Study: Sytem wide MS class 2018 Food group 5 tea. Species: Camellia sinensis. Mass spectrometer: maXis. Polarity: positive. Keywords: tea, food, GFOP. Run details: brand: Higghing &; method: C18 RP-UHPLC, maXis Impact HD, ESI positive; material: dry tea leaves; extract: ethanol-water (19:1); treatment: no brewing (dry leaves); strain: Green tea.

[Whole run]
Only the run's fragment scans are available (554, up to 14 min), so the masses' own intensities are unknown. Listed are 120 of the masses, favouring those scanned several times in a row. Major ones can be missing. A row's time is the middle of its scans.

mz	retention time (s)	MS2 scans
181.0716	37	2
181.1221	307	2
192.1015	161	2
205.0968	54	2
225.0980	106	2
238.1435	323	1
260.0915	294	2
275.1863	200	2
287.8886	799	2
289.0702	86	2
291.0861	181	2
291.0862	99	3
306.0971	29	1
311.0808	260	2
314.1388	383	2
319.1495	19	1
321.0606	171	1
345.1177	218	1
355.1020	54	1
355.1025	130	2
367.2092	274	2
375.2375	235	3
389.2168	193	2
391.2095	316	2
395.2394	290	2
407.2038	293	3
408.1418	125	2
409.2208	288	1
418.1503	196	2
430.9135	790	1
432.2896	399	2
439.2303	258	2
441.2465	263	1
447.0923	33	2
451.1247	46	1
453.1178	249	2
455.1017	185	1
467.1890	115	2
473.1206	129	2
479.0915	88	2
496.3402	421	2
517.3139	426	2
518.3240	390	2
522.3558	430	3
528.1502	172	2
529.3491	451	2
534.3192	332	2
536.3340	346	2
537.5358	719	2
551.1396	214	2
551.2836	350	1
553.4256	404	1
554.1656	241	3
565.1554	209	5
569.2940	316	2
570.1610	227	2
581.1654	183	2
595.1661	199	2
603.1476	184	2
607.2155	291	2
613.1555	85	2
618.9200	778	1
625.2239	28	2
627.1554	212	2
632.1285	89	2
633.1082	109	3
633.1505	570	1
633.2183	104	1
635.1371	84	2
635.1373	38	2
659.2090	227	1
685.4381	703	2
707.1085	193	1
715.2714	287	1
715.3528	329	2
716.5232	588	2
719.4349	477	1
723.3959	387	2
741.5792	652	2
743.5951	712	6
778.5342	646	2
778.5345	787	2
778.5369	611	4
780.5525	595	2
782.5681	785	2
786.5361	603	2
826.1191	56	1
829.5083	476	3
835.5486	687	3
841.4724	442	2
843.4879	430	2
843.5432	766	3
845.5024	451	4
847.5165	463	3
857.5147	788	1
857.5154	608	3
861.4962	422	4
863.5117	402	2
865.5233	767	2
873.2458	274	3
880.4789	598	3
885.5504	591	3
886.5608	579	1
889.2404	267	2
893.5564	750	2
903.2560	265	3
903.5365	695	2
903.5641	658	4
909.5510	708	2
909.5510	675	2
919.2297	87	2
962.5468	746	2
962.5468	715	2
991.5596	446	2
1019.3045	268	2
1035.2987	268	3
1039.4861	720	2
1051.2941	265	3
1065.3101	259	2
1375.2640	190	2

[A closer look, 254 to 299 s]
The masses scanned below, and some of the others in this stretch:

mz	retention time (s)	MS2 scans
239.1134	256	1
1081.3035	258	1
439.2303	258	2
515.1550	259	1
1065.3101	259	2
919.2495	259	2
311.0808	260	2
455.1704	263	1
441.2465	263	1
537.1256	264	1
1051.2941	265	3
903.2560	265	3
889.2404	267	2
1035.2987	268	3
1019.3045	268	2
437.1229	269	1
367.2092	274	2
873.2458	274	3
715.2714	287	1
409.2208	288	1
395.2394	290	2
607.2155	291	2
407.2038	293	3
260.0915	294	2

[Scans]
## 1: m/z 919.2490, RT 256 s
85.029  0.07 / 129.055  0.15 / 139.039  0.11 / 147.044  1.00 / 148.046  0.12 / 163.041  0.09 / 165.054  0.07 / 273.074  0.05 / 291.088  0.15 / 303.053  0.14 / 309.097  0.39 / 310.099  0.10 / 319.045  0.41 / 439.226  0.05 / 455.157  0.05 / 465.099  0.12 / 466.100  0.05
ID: The ion is C42H47O23+. Estimated probability 1.00.
Peak assignments: m/z 129.055 C6H9O3+; m/z 139.039 C7H7O3+; m/z 147.044 C9H7O2+; m/z 165.054 C9H9O3+; m/z 273.074 C15H13O5+; m/z 309.097 C15H17O7+; m/z 319.045 C15H11O8+; m/z 439.226 C30H31O3+; m/z 455.157 C14H31O16+; m/z 465.099 C21H21O12+

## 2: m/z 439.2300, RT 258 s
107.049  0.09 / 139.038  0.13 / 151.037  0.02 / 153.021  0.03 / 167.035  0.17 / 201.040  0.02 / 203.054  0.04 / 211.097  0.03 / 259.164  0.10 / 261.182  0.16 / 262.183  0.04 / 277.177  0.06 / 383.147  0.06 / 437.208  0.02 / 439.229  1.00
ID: Ion C21H36NaO8+, likely [M+Na]+ of C21H36O8; structure open. Estimated probability 0.99.
Peak assignments: m/z 107.049 C7H7O+; m/z 139.038 C7H7O3+; m/z 151.037 C6H8NaO3+; m/z 203.054 C8H11O6+; m/z 211.097 C11H15O4+; m/z 261.182 C15H26NaO2+ (loss of C6H10O6); m/z 277.177 C15H26NaO3+ (loss of C6H10O5); m/z 439.229 C21H36NaO8+ precursor

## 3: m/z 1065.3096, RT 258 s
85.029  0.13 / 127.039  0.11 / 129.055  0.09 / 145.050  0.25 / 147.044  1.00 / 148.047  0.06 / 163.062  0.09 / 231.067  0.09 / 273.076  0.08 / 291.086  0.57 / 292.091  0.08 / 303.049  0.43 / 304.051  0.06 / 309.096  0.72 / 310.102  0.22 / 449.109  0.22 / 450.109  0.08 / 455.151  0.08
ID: Tentatively CC1OC(Oc2cc(O)c3c(=O)c(OC4OC(COC5OC(C)C(OC(=O)C=Cc6ccc(O)cc6)C(OC6OC(CO)C(O)C(O)C6O)C5O)C(O)C(O)C4O)c(-c4ccc(O)c(O)c4)oc3c2)C(O)C(O)C1O or a related isomer (C48H56O27, [M+H]+). Estimated probability 0.53. Likely class: Flavonoids.
Peak assignments: m/z 127.039 C6H7O3+; m/z 145.050 C6H9O4+; m/z 147.044 C9H7O2+; m/z 273.076 C15H13O5+; m/z 291.086 C15H15O6+; m/z 303.049 C15H11O7+; m/z 309.096 C15H17O7+; m/z 449.109 C21H21O11+; m/z 455.151 C21H27O11+

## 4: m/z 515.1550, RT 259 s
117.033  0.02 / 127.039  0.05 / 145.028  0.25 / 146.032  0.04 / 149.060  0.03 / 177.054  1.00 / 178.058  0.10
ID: Tentative composition C26H27O11+. Estimated probability 0.90.
Peak assignments: m/z 127.039 C6H7O3+; m/z 145.028 C9H5O2+; m/z 177.054 C10H9O3+

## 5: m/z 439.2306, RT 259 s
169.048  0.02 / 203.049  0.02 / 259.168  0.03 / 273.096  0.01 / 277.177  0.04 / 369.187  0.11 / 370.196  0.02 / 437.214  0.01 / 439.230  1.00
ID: Ion C21H36NaO8+, likely [M+Na]+ of C21H36O8; structure open. Estimated probability 0.97.
Peak assignments: m/z 169.048 C6H10NaO4+; m/z 259.168 C15H24NaO2+ (loss of C6H12O6); m/z 273.096 C12H17O7+ (loss of C9H19NaO); m/z 277.177 C15H26NaO3+ (loss of C6H10O5); m/z 369.187 C17H30NaO7+ (loss of C4H6O); m/z 439.230 C21H36NaO8+ precursor

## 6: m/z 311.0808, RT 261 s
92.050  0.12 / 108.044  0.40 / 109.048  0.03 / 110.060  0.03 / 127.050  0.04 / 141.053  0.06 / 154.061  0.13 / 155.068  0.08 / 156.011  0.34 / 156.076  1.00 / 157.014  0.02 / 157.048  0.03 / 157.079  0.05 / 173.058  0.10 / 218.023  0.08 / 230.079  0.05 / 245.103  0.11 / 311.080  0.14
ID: [M+H]+ of C12H14N4O4S, probably Sulfadimethoxine, COc1cc(NS(=O)(=O)c2ccc(N)cc2)nc(OC)n1. Estimated probability 0.79.
Peak assignments: m/z 92.050 C6H6N+ from *c1ccc(N)cc1; m/z 108.044 C6H6NO+; m/z 154.061 C6H8N3O2+ from *Nc1cc(OC)nc(OC)n1; m/z 156.011 C6H6NO2S+ from *S(=O)(=O)c1ccc(N)cc1; m/z 156.076 C6H10N3O2+ from *Nc1cc(OC)nc(OC)n1; m/z 218.023 C6H8N3O4S+ from *S(=O)(=O)Nc1cc(OC)nc(OC)n1; m/z 245.103 C12H13N4O2+ (loss of H2O2S); m/z 311.080 C12H15N4O4S+ precursor
Chance of each structure for C12H14N4O4S [M+H]+: Sulfadimethoxine, COc1cc(NS(=O)(=O)c2ccc(N)cc2)nc(OC)n1 (0.79); sulphamoprine, COc1cc(OC)nc(NS(=O)(=O)c2ccc(N)cc2)n1 (0.09); Sulfadoxine, COc1ncnc(NS(=O)(=O)c2ccc(N)cc2)c1OC (0.05); not listed (0.07)

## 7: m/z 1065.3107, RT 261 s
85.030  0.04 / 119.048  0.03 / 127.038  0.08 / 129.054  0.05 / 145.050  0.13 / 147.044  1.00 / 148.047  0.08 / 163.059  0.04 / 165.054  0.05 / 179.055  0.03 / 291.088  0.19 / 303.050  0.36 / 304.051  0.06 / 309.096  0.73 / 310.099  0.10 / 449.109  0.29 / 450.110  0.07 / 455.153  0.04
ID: Tentatively CC1OC(Oc2cc(O)c3c(=O)c(OC4OC(COC5OC(C)C(OC(=O)C=Cc6ccc(O)cc6)C(OC6OC(CO)C(O)C(O)C6O)C5O)C(O)C(O)C4O)c(-c4ccc(O)c(O)c4)oc3c2)C(O)C(O)C1O or a related isomer (C48H56O27, [M+H]+). Estimated probability 0.53.
Peak assignments: m/z 127.038 C6H7O3+; m/z 129.054 C6H9O3+; m/z 145.050 C6H9O4+; m/z 147.044 C9H7O2+; m/z 165.054 C9H9O3+; m/z 303.050 C15H11O7+; m/z 309.096 C15H17O7+; m/z 449.109 C21H21O11+

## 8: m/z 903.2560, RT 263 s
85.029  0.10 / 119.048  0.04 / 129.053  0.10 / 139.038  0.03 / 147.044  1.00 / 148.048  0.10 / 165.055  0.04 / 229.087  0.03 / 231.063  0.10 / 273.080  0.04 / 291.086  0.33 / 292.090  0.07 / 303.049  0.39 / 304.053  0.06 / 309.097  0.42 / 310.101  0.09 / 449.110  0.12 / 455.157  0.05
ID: The ion is C42H47O22+. Estimated probability 0.99.
Peak assignments: m/z 85.029 C4H5O2+; m/z 119.048 C8H7O+; m/z 129.053 C6H9O3+; m/z 147.044 C9H7O2+; m/z 231.063 C13H11O4+; m/z 291.086 C15H15O6+; m/z 303.049 C15H11O7+; m/z 309.097 C15H17O7+; m/z 449.110 C14H25O16+; m/z 455.157 C14H31O16+

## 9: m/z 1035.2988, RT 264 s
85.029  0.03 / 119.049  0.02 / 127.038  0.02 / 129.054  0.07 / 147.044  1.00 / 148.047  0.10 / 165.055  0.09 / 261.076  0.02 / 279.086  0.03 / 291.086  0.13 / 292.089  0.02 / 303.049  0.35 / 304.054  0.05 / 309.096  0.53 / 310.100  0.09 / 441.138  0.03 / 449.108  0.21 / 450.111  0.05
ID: The ion is C47H55O26+. Estimated probability 0.98.
Peak assignments: m/z 129.054 C6H9O3+; m/z 147.044 C9H7O2+; m/z 165.055 C9H9O3+; m/z 291.086 C15H15O6+; m/z 303.049 C15H11O7+; m/z 309.096 C15H17O7+; m/z 449.108 C21H21O11+

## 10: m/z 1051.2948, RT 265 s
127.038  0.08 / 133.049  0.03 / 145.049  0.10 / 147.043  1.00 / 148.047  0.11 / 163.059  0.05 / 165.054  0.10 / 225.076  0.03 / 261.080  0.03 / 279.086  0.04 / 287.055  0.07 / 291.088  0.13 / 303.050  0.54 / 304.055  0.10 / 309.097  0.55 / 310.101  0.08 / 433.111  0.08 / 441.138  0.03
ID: Ion C47H55O27+, likely [M+H]+ of C47H54O27; structure open. Estimated probability 0.96.
Peak assignments: m/z 127.038 C6H7O3+; m/z 145.049 C6H9O4+; m/z 147.043 C9H7O2+; m/z 163.059 C6H11O5+; m/z 165.054 C9H9O3+; m/z 287.055 C15H11O6+; m/z 303.050 C15H11O7+; m/z 309.097 C15H17O7+; m/z 433.111 C21H21O10+
Chance of each structure for C47H54O27 [M+H]+: Camelliquercetiside A, CC1OC(OCC2OC(Oc3c(-c4ccc(O)c(O)c4)oc4cc(O)cc(O)c4c3=O)C(OC(=O)C=Cc3ccc(O)cc3)C(OC3OCC(O)C(O)C3O)C2O)C(O)C(OC2OC(CO)C(O)C(O)C2O)C1O (0.11); not listed (0.89)

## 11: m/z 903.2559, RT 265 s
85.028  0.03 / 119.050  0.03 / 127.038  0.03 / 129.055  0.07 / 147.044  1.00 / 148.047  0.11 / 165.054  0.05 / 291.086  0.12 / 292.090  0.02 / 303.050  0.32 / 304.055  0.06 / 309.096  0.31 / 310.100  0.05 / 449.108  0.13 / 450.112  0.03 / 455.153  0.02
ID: The ion is C42H47O22+. Estimated probability 0.99.
Peak assignments: m/z 129.055 C6H9O3+; m/z 147.044 C9H7O2+; m/z 165.054 C9H9O3+; m/z 291.086 C15H15O6+; m/z 303.050 C15H11O7+; m/z 309.096 C15H17O7+; m/z 449.108 C21H21O11+

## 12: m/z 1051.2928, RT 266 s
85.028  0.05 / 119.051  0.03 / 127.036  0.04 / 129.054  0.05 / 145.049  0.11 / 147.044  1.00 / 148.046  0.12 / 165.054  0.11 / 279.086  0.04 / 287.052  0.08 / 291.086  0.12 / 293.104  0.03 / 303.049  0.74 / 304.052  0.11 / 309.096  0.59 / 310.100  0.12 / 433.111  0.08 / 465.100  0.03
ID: Ion C47H55O27+, likely [M+H]+ of C47H54O27; structure open. Estimated probability 0.96.
Peak assignments: m/z 85.028 C4H5O2+; m/z 129.054 C6H9O3+; m/z 145.049 C6H9O4+; m/z 147.044 C9H7O2+; m/z 165.054 C9H9O3+; m/z 291.086 C15H15O6+; m/z 303.049 C15H11O7+; m/z 309.096 C15H17O7+; m/z 433.111 C21H21O10+
Chance of each structure for C47H54O27 [M+H]+: Camelliquercetiside A, CC1OC(OCC2OC(Oc3c(-c4ccc(O)c(O)c4)oc4cc(O)cc(O)c4c3=O)C(OC(=O)C=Cc3ccc(O)cc3)C(OC3OCC(O)C(O)C3O)C2O)C(O)C(OC2OC(CO)C(O)C(O)C2O)C1O (0.11); not listed (0.89)

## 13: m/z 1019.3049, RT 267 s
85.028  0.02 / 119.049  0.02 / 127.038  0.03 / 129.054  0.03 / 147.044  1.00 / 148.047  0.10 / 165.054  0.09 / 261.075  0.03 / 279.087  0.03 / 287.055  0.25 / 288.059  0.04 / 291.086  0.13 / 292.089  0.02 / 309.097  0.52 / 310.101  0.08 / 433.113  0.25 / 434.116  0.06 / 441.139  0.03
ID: The ion is C47H55O25+. Estimated probability 0.99.
Peak assignments: m/z 147.044 C9H7O2+; m/z 165.054 C9H9O3+; m/z 287.055 C15H11O6+; m/z 291.086 C15H15O6+; m/z 309.097 C15H17O7+; m/z 433.113 C21H21O10+

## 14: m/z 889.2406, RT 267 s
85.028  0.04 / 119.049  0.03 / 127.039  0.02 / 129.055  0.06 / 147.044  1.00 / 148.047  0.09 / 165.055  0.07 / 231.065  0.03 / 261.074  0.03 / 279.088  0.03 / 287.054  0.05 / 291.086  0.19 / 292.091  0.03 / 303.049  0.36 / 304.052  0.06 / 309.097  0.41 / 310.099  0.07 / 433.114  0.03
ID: C41H44O22, seen as [M+H]+. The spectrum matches camelliquercetiside C, CC1OC(OCC2OC(Oc3c(-c4ccc(O)c(O)c4)oc4cc(O)cc(O)c4c3=O)C(OC(=O)C=Cc3ccc(O)cc3)C(OC3OCC(O)C(O)C3O)C2O)C(O)C(O)C1O (MSI level 2). Stereochemistry is not determined.
Peak assignments: m/z 119.049 C8H7O+; m/z 127.039 C6H7O3+; m/z 129.055 C6H9O3+; m/z 147.044 C9H7O2+; m/z 165.055 C9H9O3+; m/z 231.065 C13H11O4+; m/z 287.054 C15H11O6+; m/z 291.086 C15H15O6+; m/z 303.049 C15H11O7+; m/z 309.097 C15H17O7+; m/z 433.114 C21H21O10+

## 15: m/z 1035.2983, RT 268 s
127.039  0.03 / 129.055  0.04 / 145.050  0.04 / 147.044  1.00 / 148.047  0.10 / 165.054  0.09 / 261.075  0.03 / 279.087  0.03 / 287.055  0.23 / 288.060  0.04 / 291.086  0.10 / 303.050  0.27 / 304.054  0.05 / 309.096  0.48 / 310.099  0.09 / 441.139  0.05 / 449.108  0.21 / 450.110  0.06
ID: The ion is C47H55O26+. Estimated probability 0.98. Likely class: Flavonoids.
Peak assignments: m/z 129.055 C6H9O3+; m/z 145.050 C6H9O4+; m/z 147.044 C9H7O2+; m/z 165.054 C9H9O3+; m/z 287.055 C15H11O6+; m/z 291.086 C15H15O6+; m/z 303.050 C15H11O7+; m/z 309.096 C15H17O7+; m/z 441.139 C20H25O11+; m/z 449.108 C21H21O11+

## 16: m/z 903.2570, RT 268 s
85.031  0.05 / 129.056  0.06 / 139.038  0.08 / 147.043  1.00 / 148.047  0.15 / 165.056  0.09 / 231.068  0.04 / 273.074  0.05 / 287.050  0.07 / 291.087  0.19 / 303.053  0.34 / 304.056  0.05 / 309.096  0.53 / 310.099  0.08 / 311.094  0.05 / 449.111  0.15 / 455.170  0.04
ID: The ion is C42H47O22+. Estimated probability 0.99.
Peak assignments: m/z 147.043 C9H7O2+; m/z 273.074 C15H13O5+; m/z 291.087 C15H15O6+; m/z 309.096 C15H17O7+; m/z 449.111 C14H25O16+; m/z 455.170 C25H27O8+

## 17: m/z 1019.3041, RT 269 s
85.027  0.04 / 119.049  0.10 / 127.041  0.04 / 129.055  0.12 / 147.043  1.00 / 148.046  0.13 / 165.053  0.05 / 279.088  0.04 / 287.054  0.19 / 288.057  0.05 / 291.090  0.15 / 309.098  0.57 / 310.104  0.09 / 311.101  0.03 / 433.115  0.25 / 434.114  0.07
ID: The ion is C47H55O25+. Estimated probability 0.99.
Peak assignments: m/z 119.049 C8H7O+; m/z 129.055 C6H9O3+; m/z 147.043 C9H7O2+; m/z 287.054 C15H11O6+; m/z 291.090 C8H19O11+; m/z 309.098 C15H17O7+

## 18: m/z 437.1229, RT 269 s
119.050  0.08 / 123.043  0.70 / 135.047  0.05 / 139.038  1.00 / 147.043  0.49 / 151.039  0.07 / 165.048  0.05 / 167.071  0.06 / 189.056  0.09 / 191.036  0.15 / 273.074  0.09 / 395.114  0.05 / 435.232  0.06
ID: Ion C24H21O8+, likely [M+H]+ of C24H20O8; structure open. Estimated probability 0.98.
Peak assignments: m/z 119.050 C8H7O+; m/z 123.043 C7H7O2+; m/z 139.038 C7H7O3+; m/z 147.043 C9H7O2+; m/z 151.039 C8H7O3+; m/z 273.074 C15H13O5+ (loss of C9H8O3)
Chance of each structure for C24H20O8 [M+H]+: O=C(C=Cc1ccc(O)cc1)OC1Cc2c(O)cc(O)cc2OC1c1ccc(O)c(O)c1 (in silico) (0.20); not listed (0.80)

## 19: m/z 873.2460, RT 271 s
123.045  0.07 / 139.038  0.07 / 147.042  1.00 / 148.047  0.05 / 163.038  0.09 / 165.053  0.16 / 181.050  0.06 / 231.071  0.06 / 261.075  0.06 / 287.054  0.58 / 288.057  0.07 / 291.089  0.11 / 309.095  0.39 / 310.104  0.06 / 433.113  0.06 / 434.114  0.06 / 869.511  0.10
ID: The ion is C41H45O21+. Much of the strong signal is not assigned to this ion.

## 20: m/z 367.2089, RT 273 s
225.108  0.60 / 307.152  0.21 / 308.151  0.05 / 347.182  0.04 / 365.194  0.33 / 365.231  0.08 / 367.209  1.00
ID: Ion C18H32NaO6+, likely [M+Na]+ of C18H32O6; structure open. Estimated probability 0.97.
Peak assignments: m/z 225.108 C10H18NaO4+ (loss of C8H14O2); m/z 307.152 C15H24NaO5+ (loss of C3H8O); m/z 367.209 C18H32NaO6+ precursor

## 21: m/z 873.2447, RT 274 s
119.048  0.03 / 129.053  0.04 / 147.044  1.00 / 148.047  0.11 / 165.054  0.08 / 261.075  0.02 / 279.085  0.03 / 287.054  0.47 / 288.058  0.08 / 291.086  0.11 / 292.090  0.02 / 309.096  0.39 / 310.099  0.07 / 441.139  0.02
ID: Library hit: camellikaempferoside A; C41H44O21; [M+H]+; CC1OC(OCC2OC(Oc3c(-c4ccc(O)cc4)oc4cc(O)cc(O)c4c3=O)C(OC(=O)C=Cc3ccc(O)cc3)C(OC3OCC(O)C(O)C3O)C2O)C(O)C(O)C1O. No standard was run, so an isomer is possible.
Peak assignments: m/z 119.048 C8H7O+; m/z 129.053 C6H9O3+; m/z 147.044 C9H7O2+; m/z 165.054 C9H9O3+; m/z 261.075 C14H13O5+; m/z 279.085 C14H15O6+; m/z 287.054 C15H11O6+; m/z 291.086 C15H15O6+; m/z 309.096 C15H17O7+; m/z 441.139 C20H25O11+

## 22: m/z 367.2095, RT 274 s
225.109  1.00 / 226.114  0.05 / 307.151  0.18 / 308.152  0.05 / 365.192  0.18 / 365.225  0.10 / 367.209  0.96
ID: Ion C18H32NaO6+, likely [M+Na]+ of C18H32O6; structure open. Estimated probability 0.97. Likely class: Fatty Acyls.
Peak assignments: m/z 225.109 C10H18NaO4+ (loss of C8H14O2); m/z 307.151 C15H24NaO5+ (loss of C3H8O); m/z 367.209 C18H32NaO6+ precursor

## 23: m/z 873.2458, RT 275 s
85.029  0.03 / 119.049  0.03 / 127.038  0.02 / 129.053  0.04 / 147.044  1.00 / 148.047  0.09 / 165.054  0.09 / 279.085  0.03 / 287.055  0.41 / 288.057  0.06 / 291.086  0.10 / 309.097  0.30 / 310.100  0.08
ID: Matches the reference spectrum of camellikaempferoside A. Formula C41H44O21, ion [M+H]+, structure C1(O)C(OCC2OC(Oc3c(-c4ccc(O)cc4)oc4cc(O)cc(O)c4c3=O)C(OC(=O)C=Cc3ccc(O)cc3)C(OC3OCC(O)C(O)C3O)C2O)OC(C)C(O)C1O. Stereochemistry is not determined.
Peak assignments: m/z 119.049 C8H7O+; m/z 127.038 C6H7O3+; m/z 129.053 C6H9O3+; m/z 147.044 C9H7O2+; m/z 165.054 C9H9O3+; m/z 279.085 C14H15O6+; m/z 287.055 C15H11O6+; m/z 291.086 C15H15O6+; m/z 309.097 C15H17O7+

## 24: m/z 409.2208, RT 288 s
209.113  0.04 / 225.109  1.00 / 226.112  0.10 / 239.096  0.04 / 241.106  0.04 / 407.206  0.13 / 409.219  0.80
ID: [M+Na]+ of C20H34O7, probably CC(O)CC1CCC(C(C)C(=O)OC(C)CC2CCC(C(C)C(=O)O)O2)O1. Estimated probability 0.71. Likely class: Carboxylic acids and derivatives.
Peak assignments: m/z 209.113 C10H18NaO3+; m/z 225.109 C10H18NaO4+ (loss of C10H16O3); m/z 241.106 C12H17O5+ (loss of C8H17NaO2); m/z 409.219 C20H34NaO7+ precursor
Chance of each structure for C20H34O7 [M+Na]+: CC(O)CC1CCC(C(C)C(=O)OC(C)CC2CCC(C(C)C(=O)O)O2)O1 (0.71); not listed (0.29)

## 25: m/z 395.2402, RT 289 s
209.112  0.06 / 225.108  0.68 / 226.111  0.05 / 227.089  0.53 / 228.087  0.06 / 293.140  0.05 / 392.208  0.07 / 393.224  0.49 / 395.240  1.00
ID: Tentative composition C20H36NaO6+. Estimated probability 0.73.
Peak assignments: m/z 225.108 C10H18NaO4+ (loss of C10H18O2); m/z 227.089 C9H16NaO5+ (loss of C11H20O); m/z 395.240 C20H36NaO6+ precursor

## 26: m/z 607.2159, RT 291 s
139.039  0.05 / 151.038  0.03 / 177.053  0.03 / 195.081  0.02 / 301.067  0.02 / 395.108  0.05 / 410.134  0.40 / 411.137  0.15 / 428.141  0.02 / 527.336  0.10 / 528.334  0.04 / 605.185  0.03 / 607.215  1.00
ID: Ion C31H36NaO11+, likely [M+Na]+ of C31H36O11; structure open. Estimated probability 0.91.
Peak assignments: m/z 139.039 C7H7O3+; m/z 151.038 C8H7O3+; m/z 177.053 C10H9O3+; m/z 195.081 C14H11O+; m/z 301.067 C14H14NaO6+; m/z 395.108 C20H20NaO7+; m/z 607.215 C31H36NaO11+ precursor
Chance of each structure for C31H36O11 [M+Na]+: buddlenol B, COc1cc(C(O)C(CO)Oc2c(OC)cc(C3Oc4c(OC)cc(C=CCO)cc4C3CO)cc2OC)ccc1O (0.25); Hedyotol C, COc1cc(C(O)C(CO)Oc2c(OC)cc(C3OCC4C(c5ccc(O)c(OC)c5)OCC34)cc2OC)ccc1O (0.23); not listed (0.52)

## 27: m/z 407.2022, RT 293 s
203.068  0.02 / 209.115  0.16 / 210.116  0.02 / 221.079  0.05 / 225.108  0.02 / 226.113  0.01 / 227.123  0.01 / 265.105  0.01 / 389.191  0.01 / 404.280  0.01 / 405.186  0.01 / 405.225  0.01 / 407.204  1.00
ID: Ion C20H32NaO7+, likely [M+Na]+ of C20H32O7; structure open. Estimated probability 0.97.
Peak assignments: m/z 203.068 C10H12NaO3+; m/z 221.079 C10H14NaO4+ (loss of C10H18O3); m/z 225.108 C10H18NaO4+ (loss of C10H14O3); m/z 389.191 C20H30NaO6+ (loss of H2O); m/z 407.204 C20H32NaO7+ precursor

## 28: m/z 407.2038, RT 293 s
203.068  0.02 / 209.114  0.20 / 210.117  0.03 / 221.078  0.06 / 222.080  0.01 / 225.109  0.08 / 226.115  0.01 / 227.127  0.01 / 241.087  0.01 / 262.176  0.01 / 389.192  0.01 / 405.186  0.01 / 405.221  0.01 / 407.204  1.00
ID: Ion C20H32NaO7+, likely [M+Na]+ of C20H32O7; structure open. Estimated probability 0.97.
Peak assignments: m/z 203.068 C10H12NaO3+; m/z 209.114 C10H18NaO3+ (loss of C10H14O4); m/z 221.078 C10H14NaO4+ (loss of C10H18O3); m/z 225.109 C10H18NaO4+ (loss of C10H14O3); m/z 227.127 C12H19O4+ (loss of C8H13NaO3); m/z 407.204 C20H32NaO7+ precursor

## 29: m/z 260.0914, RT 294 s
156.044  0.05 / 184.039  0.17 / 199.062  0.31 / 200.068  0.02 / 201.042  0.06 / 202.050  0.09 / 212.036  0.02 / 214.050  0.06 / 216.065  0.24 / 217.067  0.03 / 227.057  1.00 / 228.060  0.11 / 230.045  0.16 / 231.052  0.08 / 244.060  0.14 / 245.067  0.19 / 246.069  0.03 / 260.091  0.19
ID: Neutral formula C14H13NO4 ([M+H]+); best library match Skimmianine, SMILES O(C)c1ccc2c(OC)c3ccoc3nc2c1OC.
Peak assignments: m/z 156.044 C10H6NO+ (loss of C4H8O3); m/z 184.039 C11H6NO2+ (loss of C3H8O2); m/z 199.062 C12H9NO2+•; m/z 202.050 C11H8NO3+ (loss of C3H6O); m/z 214.050 C12H8NO3+ (loss of C2H6O); m/z 216.065 C12H10NO3+ (loss of C2H4O); m/z 227.057 C13H9NO3+•; m/z 230.045 C12H8NO4+ (loss of C2H6); m/z 244.060 C13H10NO4+ (loss of CH4); m/z 245.067 C13H11NO4+•; m/z 260.091 C14H14NO4+ precursor

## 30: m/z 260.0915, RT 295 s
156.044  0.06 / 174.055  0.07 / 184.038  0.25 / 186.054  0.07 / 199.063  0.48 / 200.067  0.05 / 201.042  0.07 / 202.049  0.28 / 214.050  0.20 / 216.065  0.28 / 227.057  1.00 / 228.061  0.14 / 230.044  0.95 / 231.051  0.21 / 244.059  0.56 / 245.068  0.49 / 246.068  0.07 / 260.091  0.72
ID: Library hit: Skimmianine; C14H13NO4; [M+H]+; COc1ccc2c(OC)c3ccoc3nc2c1OC.
Peak assignments: m/z 156.044 C10H6NO+ (loss of C4H8O3); m/z 174.055 C10H8NO2+ (loss of C4H6O2); m/z 184.038 C11H6NO2+ (loss of C3H8O2); m/z 186.054 C11H8NO2+ (loss of C3H6O2); m/z 199.063 C12H9NO2+•; m/z 202.049 C11H8NO3+ (loss of C3H6O); m/z 214.050 C12H8NO3+ (loss of C2H6O); m/z 216.065 C12H10NO3+ (loss of C2H4O); m/z 227.057 C13H9NO3+•; m/z 230.044 C12H8NO4+ (loss of C2H6); m/z 244.059 C13H10NO4+ (loss of CH4); m/z 245.068 C13H11NO4+•; m/z 260.091 C14H14NO4+ precursor

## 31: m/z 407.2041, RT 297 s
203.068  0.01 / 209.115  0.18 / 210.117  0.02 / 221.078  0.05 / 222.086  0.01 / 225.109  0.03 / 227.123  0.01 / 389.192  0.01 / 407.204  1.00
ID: Ion C20H32NaO7+, likely [M+Na]+ of C20H32O7; structure open. Estimated probability 0.97.
Peak assignments: m/z 203.068 C10H12NaO3+; m/z 209.115 C10H18NaO3+ (loss of C10H14O4); m/z 221.078 C10H14NaO4+ (loss of C10H18O3); m/z 225.109 C10H18NaO4+ (loss of C10H14O3); m/z 407.204 C20H32NaO7+ precursor

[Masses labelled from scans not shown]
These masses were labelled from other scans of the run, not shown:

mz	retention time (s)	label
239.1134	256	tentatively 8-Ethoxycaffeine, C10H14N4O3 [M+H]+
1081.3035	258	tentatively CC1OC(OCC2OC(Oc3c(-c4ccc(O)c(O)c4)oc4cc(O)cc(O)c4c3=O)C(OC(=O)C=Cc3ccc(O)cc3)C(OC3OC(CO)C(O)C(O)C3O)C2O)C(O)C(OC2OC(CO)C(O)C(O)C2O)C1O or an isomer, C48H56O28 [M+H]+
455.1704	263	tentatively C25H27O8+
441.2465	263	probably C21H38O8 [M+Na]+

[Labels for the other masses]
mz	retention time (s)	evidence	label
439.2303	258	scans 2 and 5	probably C21H36O8 [M+Na]+
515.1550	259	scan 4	tentatively C26H27O11+
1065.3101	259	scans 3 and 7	tentatively CC1OC(Oc2cc(O)c3c(=O)c(OC4OC(COC5OC(C)C(OC(=O)C=Cc6ccc(O)cc6)C(OC6OC(CO)C(O)C(O)C6O)C5O)C(O)C(O)C4O)c(-c4ccc(O)c(O)c4)oc3c2)C(O)C(O)C1O or an isomer, C48H56O27 [M+H]+
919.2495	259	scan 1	C42H47O23+
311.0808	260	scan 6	likely Sulfadimethoxine, C12H14N4O4S [M+H]+, often an added standard
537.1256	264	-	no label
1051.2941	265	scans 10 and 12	probably C47H54O27 [M+H]+
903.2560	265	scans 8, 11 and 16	C42H47O22+
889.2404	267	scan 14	putatively camelliquercetiside C or an isomer, C41H44O22 [M+H]+
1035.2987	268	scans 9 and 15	C47H55O26+
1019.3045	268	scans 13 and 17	C47H55O25+
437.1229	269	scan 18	probably C24H20O8 [M+H]+
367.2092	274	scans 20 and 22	probably C18H32O6 [M+Na]+
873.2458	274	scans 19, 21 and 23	putatively camellikaempferoside A or an isomer, C41H44O21 [M+H]+
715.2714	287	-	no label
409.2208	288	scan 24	likely CC(O)CC1CCC(C(C)C(=O)OC(C)CC2CCC(C(C)C(=O)O)O2)O1, C20H34O7 [M+Na]+
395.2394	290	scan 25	tentatively C20H36NaO6+
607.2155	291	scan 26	probably C31H36O11 [M+Na]+
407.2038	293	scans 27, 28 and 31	probably C20H32O7 [M+Na]+
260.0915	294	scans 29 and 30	putatively Skimmianine, C14H13NO4 [M+H]+